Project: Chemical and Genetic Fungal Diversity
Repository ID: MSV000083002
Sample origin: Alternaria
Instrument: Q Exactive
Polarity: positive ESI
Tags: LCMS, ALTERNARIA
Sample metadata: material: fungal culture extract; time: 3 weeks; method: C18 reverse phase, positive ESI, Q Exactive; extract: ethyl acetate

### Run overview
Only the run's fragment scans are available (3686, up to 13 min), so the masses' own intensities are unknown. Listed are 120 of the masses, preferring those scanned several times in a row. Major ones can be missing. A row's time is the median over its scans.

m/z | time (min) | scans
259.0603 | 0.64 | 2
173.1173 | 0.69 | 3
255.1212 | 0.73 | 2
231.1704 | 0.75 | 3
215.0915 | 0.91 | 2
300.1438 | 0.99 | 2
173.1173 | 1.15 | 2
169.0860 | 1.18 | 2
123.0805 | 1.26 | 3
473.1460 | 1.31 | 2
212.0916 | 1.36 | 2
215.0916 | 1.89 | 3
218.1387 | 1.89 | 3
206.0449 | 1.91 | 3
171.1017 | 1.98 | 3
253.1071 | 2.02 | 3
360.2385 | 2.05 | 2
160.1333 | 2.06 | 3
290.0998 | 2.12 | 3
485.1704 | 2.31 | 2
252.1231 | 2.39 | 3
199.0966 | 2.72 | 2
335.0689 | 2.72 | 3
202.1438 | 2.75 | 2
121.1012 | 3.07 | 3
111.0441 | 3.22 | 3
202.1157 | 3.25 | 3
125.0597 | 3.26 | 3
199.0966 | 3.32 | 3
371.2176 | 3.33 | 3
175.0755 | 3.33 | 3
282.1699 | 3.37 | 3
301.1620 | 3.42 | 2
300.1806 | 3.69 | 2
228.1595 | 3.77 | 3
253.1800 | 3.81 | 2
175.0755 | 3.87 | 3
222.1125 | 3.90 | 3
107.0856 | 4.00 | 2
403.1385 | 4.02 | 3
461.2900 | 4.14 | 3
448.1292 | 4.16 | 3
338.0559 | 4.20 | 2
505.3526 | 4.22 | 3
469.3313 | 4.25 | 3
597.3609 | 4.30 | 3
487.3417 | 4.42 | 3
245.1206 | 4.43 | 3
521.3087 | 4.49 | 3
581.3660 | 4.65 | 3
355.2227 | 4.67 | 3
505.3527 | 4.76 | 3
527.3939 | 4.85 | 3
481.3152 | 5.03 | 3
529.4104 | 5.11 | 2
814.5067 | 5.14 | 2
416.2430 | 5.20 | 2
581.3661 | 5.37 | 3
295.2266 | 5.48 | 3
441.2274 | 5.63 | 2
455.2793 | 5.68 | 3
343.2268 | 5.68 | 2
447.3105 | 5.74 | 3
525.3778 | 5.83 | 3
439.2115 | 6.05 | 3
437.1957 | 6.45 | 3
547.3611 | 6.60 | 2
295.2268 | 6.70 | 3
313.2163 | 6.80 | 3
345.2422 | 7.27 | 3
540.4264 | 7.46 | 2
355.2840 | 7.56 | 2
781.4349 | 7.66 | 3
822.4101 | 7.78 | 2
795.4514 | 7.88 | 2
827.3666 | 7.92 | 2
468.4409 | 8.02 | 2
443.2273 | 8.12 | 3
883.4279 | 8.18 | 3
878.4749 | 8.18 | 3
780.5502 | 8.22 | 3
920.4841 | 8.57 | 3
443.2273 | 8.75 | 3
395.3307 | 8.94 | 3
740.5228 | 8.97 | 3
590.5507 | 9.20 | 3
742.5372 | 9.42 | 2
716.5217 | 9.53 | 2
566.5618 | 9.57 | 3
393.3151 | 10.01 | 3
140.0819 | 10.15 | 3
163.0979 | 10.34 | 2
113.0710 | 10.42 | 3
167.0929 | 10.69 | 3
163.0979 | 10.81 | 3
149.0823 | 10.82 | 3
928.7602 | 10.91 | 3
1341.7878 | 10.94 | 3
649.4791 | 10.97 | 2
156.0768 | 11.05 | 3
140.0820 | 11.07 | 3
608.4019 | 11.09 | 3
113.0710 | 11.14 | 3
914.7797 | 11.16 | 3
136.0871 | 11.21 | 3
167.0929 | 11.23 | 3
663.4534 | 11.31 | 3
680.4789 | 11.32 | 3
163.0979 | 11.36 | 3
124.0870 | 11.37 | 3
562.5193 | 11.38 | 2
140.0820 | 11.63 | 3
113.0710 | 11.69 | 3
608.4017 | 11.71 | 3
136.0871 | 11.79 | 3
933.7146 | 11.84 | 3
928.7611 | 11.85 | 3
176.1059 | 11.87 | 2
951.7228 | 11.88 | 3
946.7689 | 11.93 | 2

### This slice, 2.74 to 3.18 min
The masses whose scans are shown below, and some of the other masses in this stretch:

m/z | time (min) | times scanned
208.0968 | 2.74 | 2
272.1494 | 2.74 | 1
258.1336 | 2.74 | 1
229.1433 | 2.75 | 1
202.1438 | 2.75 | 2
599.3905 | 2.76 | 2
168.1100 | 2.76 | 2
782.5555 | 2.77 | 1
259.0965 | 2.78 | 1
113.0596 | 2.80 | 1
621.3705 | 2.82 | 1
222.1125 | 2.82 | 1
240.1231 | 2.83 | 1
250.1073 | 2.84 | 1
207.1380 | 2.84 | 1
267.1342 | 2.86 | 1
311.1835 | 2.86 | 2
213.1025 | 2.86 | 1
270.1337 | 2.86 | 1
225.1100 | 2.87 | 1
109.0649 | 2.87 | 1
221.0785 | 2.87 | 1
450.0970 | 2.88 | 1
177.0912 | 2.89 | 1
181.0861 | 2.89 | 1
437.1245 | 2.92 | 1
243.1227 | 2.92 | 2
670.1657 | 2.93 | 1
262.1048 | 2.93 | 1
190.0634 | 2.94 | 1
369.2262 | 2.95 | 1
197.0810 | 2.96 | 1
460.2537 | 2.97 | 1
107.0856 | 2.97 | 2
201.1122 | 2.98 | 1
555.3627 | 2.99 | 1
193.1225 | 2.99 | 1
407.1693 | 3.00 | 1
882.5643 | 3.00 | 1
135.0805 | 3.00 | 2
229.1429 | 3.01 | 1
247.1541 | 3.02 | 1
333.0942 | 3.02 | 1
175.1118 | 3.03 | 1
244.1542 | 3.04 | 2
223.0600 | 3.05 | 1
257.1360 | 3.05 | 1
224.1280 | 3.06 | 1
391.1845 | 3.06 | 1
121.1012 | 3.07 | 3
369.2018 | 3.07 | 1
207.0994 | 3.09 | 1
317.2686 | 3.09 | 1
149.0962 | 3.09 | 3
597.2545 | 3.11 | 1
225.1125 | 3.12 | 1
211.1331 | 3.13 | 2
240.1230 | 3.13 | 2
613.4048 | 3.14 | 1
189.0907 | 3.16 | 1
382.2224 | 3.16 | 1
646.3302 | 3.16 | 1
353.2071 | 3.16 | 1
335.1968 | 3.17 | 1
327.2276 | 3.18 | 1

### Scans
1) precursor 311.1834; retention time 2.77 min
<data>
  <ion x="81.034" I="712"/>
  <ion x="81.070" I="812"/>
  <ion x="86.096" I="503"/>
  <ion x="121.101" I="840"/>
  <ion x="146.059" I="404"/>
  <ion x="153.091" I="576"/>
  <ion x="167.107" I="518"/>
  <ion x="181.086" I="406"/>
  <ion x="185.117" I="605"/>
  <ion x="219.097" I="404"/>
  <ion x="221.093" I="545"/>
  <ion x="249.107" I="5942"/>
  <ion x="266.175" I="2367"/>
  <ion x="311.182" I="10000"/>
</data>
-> Small ions: 86.096 C5H12N+, 81.070 C6H9+, 81.034 C5H5O+.

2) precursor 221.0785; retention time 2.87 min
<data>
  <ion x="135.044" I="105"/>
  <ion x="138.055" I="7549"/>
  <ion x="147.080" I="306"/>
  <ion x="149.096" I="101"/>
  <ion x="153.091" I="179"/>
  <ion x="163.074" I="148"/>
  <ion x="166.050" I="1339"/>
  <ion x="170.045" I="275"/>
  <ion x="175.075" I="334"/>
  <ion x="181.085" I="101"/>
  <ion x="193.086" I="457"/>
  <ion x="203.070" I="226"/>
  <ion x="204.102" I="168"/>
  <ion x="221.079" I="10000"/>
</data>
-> Best ion formula, uncertain: C10H14NaO4+. A better scan would help confirm this.

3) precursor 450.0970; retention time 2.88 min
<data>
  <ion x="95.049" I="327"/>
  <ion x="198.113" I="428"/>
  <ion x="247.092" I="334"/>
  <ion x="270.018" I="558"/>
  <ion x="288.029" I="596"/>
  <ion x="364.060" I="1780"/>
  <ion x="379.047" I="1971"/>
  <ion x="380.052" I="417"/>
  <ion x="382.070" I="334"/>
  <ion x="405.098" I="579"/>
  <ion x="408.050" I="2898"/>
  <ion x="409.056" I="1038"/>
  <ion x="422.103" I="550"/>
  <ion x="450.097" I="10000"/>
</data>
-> Mass differences fit CO to 422.103, C3H6 to 408.050. Candidate ion formulas, none certain: C27H16NO6+ 0.58; C19H20N3O8S+ 0.42. Under C27H16NO6+: fragments: 422.103 C26H16NO5+, 382.070 C23H12NO5+.

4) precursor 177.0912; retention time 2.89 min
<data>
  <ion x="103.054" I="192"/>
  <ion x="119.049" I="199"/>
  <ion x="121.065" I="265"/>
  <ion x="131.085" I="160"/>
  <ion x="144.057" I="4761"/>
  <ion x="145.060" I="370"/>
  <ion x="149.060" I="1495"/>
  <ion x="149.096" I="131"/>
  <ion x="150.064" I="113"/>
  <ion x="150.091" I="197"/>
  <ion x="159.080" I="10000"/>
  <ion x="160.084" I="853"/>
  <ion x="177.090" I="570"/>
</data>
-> C11H13O2+; most likely C11H12O2 as [M+H]+. No structure assigned. Estimated probability 0.76.
Annotated peaks:
144.057 C10H8O+•
149.060 C9H9O2+ loss of C2H4
159.080 C11H11O+ loss of H2O
177.090 precursor

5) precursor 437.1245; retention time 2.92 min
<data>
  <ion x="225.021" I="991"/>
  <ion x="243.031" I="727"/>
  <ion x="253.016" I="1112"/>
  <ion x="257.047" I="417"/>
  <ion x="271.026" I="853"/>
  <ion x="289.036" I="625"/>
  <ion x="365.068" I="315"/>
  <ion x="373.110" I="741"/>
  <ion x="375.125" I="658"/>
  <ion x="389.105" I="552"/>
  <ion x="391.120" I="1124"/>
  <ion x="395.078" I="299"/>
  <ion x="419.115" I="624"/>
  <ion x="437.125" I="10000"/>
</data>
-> Mass differences fit H2O to 419.115, C3H6 to 395.078, CH2O2 to 391.120, CH2O2 + H2O to 373.110. Candidate ion formulas, none certain: C25H17N4O4+ 0.87. Top candidate: [M+H]+ of C25H16N4O4. Under C25H17N4O4+: fragments: 419.115 C25H15N4O3+, 391.120 C24H15N4O2+, 389.105 C24H13N4O2+, 375.125 C24H15N4O+, 373.110 C24H13N4O+.

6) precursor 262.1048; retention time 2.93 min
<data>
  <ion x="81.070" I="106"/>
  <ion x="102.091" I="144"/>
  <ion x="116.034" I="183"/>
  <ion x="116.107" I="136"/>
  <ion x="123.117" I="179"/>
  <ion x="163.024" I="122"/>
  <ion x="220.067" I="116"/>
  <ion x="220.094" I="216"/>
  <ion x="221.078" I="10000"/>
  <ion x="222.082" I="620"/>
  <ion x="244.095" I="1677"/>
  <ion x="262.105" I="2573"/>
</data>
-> C12H17NNaO4+; most likely C12H17NO4 as [M+Na]+. No structure assigned. Another ion of the same compound would help confirm this. Estimated probability 0.82.
Annotated peaks:
221.078 C10H14NaO4+ loss of C2H3N
244.095 C12H15NNaO3+ loss of H2O
262.105 precursor

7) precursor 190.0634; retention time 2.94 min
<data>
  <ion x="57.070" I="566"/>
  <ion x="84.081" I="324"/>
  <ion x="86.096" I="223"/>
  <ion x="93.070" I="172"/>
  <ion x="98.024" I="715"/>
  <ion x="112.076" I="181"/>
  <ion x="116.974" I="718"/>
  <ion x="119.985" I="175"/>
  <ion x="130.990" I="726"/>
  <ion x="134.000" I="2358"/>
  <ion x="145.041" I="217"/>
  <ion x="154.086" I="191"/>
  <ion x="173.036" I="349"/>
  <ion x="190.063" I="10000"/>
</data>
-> C8H13ClNO2+; most likely C8H12ClNO2 as [M+H]+. No structure assigned. Estimated probability 0.86.
Annotated peaks:
57.070 C4H9+
84.081 C5H10N+
86.096 C5H12N+
93.070 C7H9+ loss of CH4ClNO2
98.024 C4H4NO2+ loss of C4H9Cl
112.076 C6H10NO+ loss of C2H3ClO
116.974 C4H2ClO2+ loss of C4H11N
119.985 C3H3ClNO2+ loss of C5H10
130.990 C5H4ClO2+ loss of C3H9N
134.000 C4H5ClNO2+ loss of C4H8
145.041 C7H10ClO+ loss of CH3NO
154.086 C8H12NO2+ loss of HCl
173.036 C8H10ClO2+ loss of NH3
190.063 precursor

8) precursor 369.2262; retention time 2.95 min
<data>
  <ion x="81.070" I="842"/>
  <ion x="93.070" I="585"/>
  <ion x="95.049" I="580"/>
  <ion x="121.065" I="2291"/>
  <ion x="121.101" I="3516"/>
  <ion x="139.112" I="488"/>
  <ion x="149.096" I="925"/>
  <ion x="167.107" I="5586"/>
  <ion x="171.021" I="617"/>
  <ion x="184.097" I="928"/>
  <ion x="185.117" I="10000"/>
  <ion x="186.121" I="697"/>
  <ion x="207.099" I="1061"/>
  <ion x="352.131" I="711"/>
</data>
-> Ion formula C20H33O6+; adduct and structure open. Estimated probability 0.95.
Annotated peaks:
81.070 C6H9+
93.070 C7H9+
95.049 C6H7O+
121.065 C8H9O+
139.112 C9H15O+
149.096 C10H13O+
167.107 C10H15O2+
185.117 C10H17O3+

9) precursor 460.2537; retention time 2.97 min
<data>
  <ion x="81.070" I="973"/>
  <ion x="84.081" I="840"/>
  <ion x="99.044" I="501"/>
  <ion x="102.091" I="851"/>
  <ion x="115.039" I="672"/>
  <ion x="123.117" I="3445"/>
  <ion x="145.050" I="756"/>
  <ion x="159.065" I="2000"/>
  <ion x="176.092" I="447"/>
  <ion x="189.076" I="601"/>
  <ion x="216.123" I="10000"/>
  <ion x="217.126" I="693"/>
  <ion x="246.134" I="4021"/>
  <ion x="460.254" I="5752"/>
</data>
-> Best ion formula, uncertain: C22H38NO9+. Estimated probability 0.87.
Annotated peaks:
81.070 C6H9+
84.081 C5H10N+
99.044 C5H7O2+
102.091 C5H12NO+
115.039 C5H7O3+
123.117 C9H15+
145.050 C6H9O4+
159.065 C7H11O4+
176.092 C7H14NO4+
189.076 C8H13O5+
216.123 C10H18NO4+
246.134 C11H20NO5+
460.254 precursor

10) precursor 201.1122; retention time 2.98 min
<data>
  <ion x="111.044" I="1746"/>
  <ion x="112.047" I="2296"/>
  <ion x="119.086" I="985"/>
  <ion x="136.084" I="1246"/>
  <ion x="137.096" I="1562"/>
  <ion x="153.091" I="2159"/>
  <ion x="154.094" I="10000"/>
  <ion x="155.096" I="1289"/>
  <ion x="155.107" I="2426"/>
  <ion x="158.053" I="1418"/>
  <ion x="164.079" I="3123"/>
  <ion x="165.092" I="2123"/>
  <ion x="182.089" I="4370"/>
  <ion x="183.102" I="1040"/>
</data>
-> C10H17O4+; most likely C10H16O4 as [M+H]+. No structure assigned. Some main peaks are unassigned, so the spectrum may be mixed.

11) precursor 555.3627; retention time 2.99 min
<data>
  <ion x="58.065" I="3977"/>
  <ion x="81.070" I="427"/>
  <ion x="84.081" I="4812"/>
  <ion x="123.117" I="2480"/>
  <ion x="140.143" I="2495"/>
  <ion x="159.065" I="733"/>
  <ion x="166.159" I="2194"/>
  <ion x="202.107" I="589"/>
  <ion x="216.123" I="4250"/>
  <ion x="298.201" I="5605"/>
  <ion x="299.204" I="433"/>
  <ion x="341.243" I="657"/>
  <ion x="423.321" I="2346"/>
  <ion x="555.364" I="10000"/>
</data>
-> C29H51N2O8+; most likely C29H50N2O8 as [M+H]+. No structure assigned. Estimated probability 0.90.
Annotated peaks:
58.065 C3H8N+
81.070 C6H9+
84.081 C5H10N+
123.117 C9H15+
140.143 C9H18N+
159.065 C7H11O4+
166.159 C11H20N+
202.107 C9H16NO4+
216.123 C10H18NO4+
298.201 C16H28NO4+
341.243 C18H33N2O4+
423.321 C24H43N2O4+
555.364 precursor

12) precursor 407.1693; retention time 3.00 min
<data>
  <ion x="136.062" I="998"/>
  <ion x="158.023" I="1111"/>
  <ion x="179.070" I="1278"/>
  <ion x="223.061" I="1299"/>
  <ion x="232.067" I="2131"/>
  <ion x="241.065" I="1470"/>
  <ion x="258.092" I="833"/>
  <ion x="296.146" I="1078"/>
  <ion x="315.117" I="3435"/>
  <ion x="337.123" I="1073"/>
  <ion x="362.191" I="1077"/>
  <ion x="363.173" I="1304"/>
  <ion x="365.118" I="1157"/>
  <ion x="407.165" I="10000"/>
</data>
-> Small ions: 136.062 C5H6N5+.

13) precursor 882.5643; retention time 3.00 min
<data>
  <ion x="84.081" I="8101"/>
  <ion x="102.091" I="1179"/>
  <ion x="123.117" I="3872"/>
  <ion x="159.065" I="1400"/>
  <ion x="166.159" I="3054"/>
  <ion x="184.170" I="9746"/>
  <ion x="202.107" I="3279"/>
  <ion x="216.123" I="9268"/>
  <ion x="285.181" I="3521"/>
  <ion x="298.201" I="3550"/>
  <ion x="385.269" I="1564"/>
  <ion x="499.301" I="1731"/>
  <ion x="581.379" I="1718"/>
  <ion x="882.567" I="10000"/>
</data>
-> Small ions: 166.159 C11H20N+, 159.065 C7H11O4+, 123.117 C9H15+, 102.091 C5H12NO+, 84.081 C5H10N+.

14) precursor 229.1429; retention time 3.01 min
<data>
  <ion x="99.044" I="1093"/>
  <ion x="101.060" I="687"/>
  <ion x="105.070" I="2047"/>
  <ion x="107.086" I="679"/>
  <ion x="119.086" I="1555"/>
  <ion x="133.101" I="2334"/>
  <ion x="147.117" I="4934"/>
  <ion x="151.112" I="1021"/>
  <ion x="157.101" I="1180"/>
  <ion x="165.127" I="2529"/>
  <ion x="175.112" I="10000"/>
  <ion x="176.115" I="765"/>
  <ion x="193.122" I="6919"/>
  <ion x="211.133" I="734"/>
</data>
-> Probably FA 12:2;O2, C12H20O4, as [M+H]+. Estimated probability 0.71.
Annotated peaks:
99.044 C5H7O2+
101.060 C5H9O2+
105.070 C8H9+
107.086 C8H11+
119.086 C9H11+
133.101 C10H13+
147.117 C11H15+
151.112 C10H15O+ loss of C2H6O3
157.101 C12H13+
165.127 C11H17O+ loss of CH2O2 + H2O
175.112 C12H15O+ loss of 3 H2O
193.122 C12H17O2+ loss of 2 H2O
211.133 C12H19O3+ loss of H2O

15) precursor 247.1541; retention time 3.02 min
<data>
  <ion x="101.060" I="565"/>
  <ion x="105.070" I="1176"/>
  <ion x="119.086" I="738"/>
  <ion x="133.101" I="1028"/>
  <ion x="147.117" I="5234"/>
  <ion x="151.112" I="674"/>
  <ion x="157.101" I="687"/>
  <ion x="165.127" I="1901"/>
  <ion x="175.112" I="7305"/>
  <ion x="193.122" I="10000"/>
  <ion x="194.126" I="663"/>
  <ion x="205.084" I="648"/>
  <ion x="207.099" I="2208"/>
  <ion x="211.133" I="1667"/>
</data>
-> C12H23O5+; most likely C12H22O5 as [M+H]+. No structure assigned. Estimated probability 0.99.
Annotated peaks:
101.060 C5H9O2+
105.070 C8H9+
119.086 C9H11+
133.101 C10H13+
147.117 C11H15+
151.112 C10H15O+
157.101 C12H13+
165.127 C11H17O+
175.112 C12H15O+
193.122 C12H17O2+ loss of 3 H2O
211.133 C12H19O3+ loss of 2 H2O
Structure candidates for C12H22O5 [M+H]+, most likely first:
6-hydroxydodecanedioic acid, O=C(O)CCCCCC(O)CCCCC(=O)O 12%
5-hydroxydodecanedioic acid, O=C(O)CCCCCCC(O)CCCC(=O)O 7%
something else 81%

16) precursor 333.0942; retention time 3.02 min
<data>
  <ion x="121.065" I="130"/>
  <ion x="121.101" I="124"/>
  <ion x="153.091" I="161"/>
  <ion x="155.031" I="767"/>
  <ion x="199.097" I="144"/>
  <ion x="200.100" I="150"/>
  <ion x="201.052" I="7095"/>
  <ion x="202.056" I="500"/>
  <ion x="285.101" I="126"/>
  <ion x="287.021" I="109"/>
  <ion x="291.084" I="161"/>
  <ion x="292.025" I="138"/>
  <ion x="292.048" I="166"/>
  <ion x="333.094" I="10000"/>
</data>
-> C15H18NaO7+; most likely C15H18O7 as [M+Na]+. No structure assigned. Estimated probability 0.95.
Annotated peaks:
155.031 C5H8NaO4+
201.052 C10H10NaO3+
333.094 precursor

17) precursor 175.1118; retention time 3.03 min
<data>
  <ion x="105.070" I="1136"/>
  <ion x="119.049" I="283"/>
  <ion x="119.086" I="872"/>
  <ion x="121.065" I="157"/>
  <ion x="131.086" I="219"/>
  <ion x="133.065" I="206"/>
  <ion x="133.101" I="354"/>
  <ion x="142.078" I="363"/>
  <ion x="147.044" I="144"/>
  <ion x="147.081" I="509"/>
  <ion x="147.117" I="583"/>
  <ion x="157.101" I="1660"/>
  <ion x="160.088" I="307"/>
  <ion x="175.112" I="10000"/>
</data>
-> Ion formula C12H15O+; adduct and structure open. May be an in-source fragment. Estimated probability 1.00.
Annotated peaks:
105.070 C8H9+ loss of C4H6O
119.049 C8H7O+ loss of C4H8
119.086 C9H11+ loss of C3H4O
121.065 C8H9O+ loss of C4H6
131.086 C10H11+ loss of C2H4O
133.065 C9H9O+ loss of C3H6
133.101 C10H13+ loss of C2H2O
142.078 C11H10+•
147.081 C10H11O+ loss of C2H4
147.117 C11H15+ loss of CO
157.101 C12H13+ loss of H2O
160.088 C11H12O+•
175.112 precursor

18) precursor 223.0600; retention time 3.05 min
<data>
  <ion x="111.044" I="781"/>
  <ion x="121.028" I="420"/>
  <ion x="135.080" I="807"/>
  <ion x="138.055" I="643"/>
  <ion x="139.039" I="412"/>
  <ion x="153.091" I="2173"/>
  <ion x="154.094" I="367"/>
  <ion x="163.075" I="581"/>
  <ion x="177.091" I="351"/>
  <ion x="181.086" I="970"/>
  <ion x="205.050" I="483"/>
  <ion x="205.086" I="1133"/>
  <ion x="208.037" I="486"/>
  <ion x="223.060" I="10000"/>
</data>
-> Best ion formula, uncertain: C11H11O5+. A better scan would help confirm this.

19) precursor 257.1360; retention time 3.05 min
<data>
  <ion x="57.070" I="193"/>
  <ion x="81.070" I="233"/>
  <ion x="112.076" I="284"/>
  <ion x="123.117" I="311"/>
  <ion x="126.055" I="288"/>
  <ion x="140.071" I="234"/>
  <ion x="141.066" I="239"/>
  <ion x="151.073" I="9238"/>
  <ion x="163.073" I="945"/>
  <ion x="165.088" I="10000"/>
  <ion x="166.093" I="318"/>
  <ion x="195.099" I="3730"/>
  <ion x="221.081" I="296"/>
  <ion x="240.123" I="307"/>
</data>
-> Best ion formula, uncertain: C9H17N6O3+. Estimated probability 0.64.
Annotated peaks:
163.073 C6H7N6+
165.088 C6H9N6+ loss of C3H8O3
195.099 C7H11N6O+ loss of C2H6O2
Structure candidates for C9H16N6O3 [M+H]+, most likely first:
COCNc1nc(NCC=O)nc(NCOC)n1 11%
N-[4,6-bis(methoxymethylamino)-1,3,5-triazin-2-yl]acetamide, COCNc1nc(NCOC)nc(NC(C)=O)n1 5%
something else 84%

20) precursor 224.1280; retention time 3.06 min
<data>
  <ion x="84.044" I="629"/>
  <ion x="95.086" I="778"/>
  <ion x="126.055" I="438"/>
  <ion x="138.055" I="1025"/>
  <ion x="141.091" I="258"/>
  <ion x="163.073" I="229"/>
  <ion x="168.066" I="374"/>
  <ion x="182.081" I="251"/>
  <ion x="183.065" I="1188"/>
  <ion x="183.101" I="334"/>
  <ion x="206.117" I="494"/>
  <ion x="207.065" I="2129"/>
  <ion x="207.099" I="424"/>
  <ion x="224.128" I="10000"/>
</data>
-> Best ion formula, uncertain: C12H18NO3+. Estimated probability 0.86.
Annotated peaks:
84.044 C4H6NO+
95.086 C7H11+
126.055 C6H8NO2+ loss of C6H10O
138.055 C7H8NO2+ loss of C5H10O
141.091 C8H13O2+ loss of C4H5NO
168.066 C8H10NO3+ loss of C4H8
182.081 C9H12NO3+ loss of C3H6
183.101 C10H15O3+ loss of C2H3N
206.117 C12H16NO2+ loss of H2O
224.128 precursor

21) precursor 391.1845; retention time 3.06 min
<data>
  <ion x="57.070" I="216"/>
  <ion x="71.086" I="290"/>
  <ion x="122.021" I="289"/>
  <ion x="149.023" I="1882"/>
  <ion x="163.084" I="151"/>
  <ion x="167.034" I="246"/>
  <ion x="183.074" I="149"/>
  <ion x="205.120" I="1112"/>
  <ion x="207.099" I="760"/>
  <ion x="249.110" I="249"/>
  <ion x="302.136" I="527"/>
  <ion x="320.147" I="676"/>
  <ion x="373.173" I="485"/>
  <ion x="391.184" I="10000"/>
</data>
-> C18H28N2NaO6+; most likely C18H28N2O6 as [M+Na]+. No structure assigned. Estimated probability 0.92.
Annotated peaks:
57.070 C4H9+
71.086 C5H11+
122.021 C4H5NNaO2+
149.023 C8H5O3+
163.084 C7H12N2NaO+
167.034 C8H7O4+
183.074 C6H12N2NaO3+
205.120 C11H18NaO2+
207.099 C10H16NaO3+
249.110 C12H18NaO4+
302.136 C15H21NNaO4+ loss of C3H7NO2
320.147 C15H23NNaO5+ loss of C3H5NO
373.173 C18H26N2NaO5+ loss of H2O
391.184 precursor

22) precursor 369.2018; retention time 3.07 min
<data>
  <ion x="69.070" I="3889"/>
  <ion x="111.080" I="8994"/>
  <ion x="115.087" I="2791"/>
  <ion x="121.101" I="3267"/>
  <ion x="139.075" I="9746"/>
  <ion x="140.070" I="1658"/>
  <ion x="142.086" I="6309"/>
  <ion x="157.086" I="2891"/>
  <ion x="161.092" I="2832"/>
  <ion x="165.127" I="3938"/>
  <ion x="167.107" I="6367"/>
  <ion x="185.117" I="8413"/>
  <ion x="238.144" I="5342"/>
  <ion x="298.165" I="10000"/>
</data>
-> Comes out with scan 21, and together they fit one molecule, C18H28N2O6, as [M+Na]+ there and [M+H]+ here. That would make the ion C18H29N2O6+.
Annotated peaks:
69.070 C5H9+
111.080 C7H11O+
115.087 C5H11N2O+
139.075 C8H11O2+
140.070 C7H10NO2+
142.086 C7H12NO2+
157.086 C8H13O3+
161.092 C6H13N2O3+
165.127 C11H17O+
167.107 C10H15O2+
185.117 C10H17O3+
238.144 C13H20NO3+
298.165 C15H24NO5+ loss of C3H5NO

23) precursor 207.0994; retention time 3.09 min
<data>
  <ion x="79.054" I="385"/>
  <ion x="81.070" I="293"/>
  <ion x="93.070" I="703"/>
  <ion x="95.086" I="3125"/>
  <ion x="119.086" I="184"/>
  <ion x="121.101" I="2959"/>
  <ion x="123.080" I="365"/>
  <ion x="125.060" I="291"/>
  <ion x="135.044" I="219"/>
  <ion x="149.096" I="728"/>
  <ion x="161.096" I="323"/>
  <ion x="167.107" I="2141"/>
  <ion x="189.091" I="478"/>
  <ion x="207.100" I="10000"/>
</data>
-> Best ion formula, uncertain: C10H16NaO3+. Estimated probability 0.81.
Annotated peaks:
79.054 C6H7+
81.070 C6H9+
93.070 C7H9+
95.086 C7H11+
119.086 C9H11+
123.080 C8H11O+ loss of C2H5NaO2
125.060 C7H9O2+ loss of C3H7NaO
149.096 C10H13O+
167.107 C10H15O2+ loss of HNaO
207.100 precursor

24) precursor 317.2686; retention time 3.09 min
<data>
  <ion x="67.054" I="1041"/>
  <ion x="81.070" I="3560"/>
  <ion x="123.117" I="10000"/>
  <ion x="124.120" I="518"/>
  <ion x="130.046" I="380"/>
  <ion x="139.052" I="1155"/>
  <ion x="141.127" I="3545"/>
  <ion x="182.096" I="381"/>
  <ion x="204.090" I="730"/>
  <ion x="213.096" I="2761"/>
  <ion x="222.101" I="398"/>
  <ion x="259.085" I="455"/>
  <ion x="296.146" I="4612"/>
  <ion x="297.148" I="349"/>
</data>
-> Ion formula C18H37O4+; adduct and structure open. Estimated probability 0.97.
Annotated peaks:
67.054 C5H7+
81.070 C6H9+
123.117 C9H15+
141.127 C9H17O+

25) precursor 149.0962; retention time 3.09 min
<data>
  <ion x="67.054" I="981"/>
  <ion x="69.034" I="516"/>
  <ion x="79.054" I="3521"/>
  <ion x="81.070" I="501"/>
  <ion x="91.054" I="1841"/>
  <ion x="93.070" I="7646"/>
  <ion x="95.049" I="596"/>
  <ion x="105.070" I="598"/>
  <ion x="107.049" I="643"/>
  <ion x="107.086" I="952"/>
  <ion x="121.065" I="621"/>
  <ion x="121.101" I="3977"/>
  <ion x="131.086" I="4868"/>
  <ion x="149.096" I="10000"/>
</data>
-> Ion formula C10H13O+; adduct and structure open. Estimated probability 1.00.
Annotated peaks:
67.054 C5H7+ loss of C5H6O
69.034 C4H5O+ loss of C6H8
79.054 C6H7+ loss of C4H6O
81.070 C6H9+ loss of C4H4O
91.054 C7H7+ loss of C3H6O
93.070 C7H9+ loss of C3H4O
95.049 C6H7O+ loss of C4H6
105.070 C8H9+ loss of C2H4O
107.049 C7H7O+ loss of C3H6
107.086 C8H11+ loss of C2H2O
121.065 C8H9O+ loss of C2H4
131.086 C10H11+ loss of H2O
149.096 precursor

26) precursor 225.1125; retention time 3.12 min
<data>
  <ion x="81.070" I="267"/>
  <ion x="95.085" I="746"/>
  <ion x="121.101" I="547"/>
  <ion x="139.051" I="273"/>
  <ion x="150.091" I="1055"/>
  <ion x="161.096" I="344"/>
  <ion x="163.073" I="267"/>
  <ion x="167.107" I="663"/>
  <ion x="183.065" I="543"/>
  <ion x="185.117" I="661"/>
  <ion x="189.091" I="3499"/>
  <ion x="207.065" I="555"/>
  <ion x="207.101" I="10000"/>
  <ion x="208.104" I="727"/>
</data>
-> C12H17O4+; most likely C12H16O4 as [M+H]+. No structure assigned. Estimated probability 0.87.
Annotated peaks:
95.085 C7H11+
167.107 C10H15O2+ loss of C2H2O2
183.065 C9H11O4+ loss of C3H6
189.091 C12H13O2+ loss of 2 H2O
207.101 C12H15O3+ loss of H2O
Structure candidates for C12H16O4 [M+H]+, most likely first:
Olivetolcarboxylic acid, CCCCCc1cc(O)cc(O)c1C(=O)O 7%
Diplodiol, CCC1CCc2occ(CO)c(=O)c2C1O 5%
something else 88%

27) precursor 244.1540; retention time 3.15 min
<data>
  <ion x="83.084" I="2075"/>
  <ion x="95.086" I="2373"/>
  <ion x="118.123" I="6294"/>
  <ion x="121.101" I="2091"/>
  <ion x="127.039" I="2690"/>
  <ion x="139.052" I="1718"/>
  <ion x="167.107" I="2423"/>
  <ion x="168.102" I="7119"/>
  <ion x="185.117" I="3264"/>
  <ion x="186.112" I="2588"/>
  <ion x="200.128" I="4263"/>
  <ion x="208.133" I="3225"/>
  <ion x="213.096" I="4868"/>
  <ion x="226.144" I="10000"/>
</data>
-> Ion formula C12H22NO4+; adduct and structure open. Estimated probability 0.99.
Annotated peaks:
95.086 C7H11+
118.123 C6H16NO+
127.039 C6H7O3+
167.107 C10H15O2+ loss of C2H7NO2
168.102 C9H14NO2+ loss of C3H8O2
185.117 C10H17O3+ loss of C2H5NO
186.112 C9H16NO3+ loss of C3H6O
200.128 C10H18NO3+ loss of C2H4O
208.133 C12H18NO2+ loss of 2 H2O
226.144 C12H20NO3+ loss of H2O

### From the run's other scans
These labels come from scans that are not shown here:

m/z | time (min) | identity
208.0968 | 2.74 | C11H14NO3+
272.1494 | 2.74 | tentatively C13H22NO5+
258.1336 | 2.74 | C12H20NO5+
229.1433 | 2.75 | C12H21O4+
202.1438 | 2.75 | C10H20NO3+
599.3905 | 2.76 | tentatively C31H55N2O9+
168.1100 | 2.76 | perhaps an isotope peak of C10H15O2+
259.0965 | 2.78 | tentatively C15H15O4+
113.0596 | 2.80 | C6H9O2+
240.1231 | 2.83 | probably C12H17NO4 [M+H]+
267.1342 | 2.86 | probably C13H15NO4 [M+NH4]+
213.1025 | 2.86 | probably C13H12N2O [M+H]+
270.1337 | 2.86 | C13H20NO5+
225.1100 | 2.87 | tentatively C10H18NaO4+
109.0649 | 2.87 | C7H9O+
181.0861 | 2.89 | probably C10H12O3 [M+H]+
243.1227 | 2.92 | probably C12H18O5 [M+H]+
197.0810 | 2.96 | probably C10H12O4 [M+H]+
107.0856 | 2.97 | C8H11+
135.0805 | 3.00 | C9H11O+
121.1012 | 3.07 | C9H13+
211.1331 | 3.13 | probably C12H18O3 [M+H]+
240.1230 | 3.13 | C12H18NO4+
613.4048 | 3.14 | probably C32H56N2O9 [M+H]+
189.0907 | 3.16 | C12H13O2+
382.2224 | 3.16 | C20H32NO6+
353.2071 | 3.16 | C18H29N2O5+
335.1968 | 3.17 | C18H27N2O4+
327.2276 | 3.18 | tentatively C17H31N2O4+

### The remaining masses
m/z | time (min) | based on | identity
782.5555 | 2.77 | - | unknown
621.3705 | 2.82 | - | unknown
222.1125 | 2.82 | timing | probably [M+H-H2O]+ of the molecule that gives 240.1231 (C12H17NO4)
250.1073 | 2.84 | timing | probably [M+H]+ of the molecule that gives 267.1342 (C13H15NO4)
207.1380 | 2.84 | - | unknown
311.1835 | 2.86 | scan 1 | unknown
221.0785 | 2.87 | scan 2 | tentatively C10H14NaO4+
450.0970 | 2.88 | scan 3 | unknown
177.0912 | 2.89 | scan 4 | probably C11H12O2 [M+H]+
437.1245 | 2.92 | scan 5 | unknown
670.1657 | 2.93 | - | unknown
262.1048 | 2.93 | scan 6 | probably C12H17NO4 [M+Na]+
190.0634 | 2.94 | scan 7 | probably C8H12ClNO2 [M+H]+
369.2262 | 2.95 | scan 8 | C20H33O6+
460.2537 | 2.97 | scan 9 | tentatively C22H38NO9+
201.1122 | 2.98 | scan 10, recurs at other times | probably C10H16O4 [M+H]+ (the spectrum may be mixed) (perhaps background, or a peak's tail)
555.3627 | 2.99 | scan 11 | probably C29H50N2O8 [M+H]+
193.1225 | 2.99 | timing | probably [M+H-2H2O]+ of the molecule that gives 229.1429 (likely FA 12:2;O2)
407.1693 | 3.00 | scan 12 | unknown
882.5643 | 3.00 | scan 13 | unknown
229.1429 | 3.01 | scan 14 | likely FA 12:2;O2, C12H20O4 [M+H]+
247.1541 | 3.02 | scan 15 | probably C12H22O5 [M+H]+
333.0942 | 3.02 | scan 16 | probably C15H18O7 [M+Na]+
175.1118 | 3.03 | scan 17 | C12H15O+
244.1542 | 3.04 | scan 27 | C12H22NO4+
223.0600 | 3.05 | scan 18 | tentatively C11H11O5+
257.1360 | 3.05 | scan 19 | tentatively C9H17N6O3+
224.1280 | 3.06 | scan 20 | tentatively C12H18NO3+
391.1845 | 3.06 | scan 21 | probably C18H28N2O6 [M+Na]+
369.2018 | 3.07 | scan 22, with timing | probably [M+H]+ of the molecule that gives 391.1845 (C18H28N2O6)
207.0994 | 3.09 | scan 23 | tentatively C10H16NaO3+
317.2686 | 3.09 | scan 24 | C18H37O4+
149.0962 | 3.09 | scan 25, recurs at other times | C10H13O+ (perhaps background, or a peak's tail)
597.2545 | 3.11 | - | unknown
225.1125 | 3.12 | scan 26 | probably C12H16O4 [M+H]+
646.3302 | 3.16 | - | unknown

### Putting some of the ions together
- At 2.83 min, 2 masses probably come from one molecule, C12H17NO4: 240.1231 [M+H]+ and 222.1125 [M+H-H2O]+.
- At 2.86 min, 2 masses probably come from one molecule, C13H15NO4: 267.1342 [M+NH4]+ and 250.1073 [M+H]+.
- At 3.01 min, 2 masses probably come from one molecule, likely FA 12:2;O2 (C12H20O4): 229.1429 [M+H]+ and 193.1225 [M+H-2H2O]+.
- At 3.06 min, 2 masses probably come from one molecule, C18H28N2O6: 391.1845 [M+Na]+ and 369.2018 [M+H]+.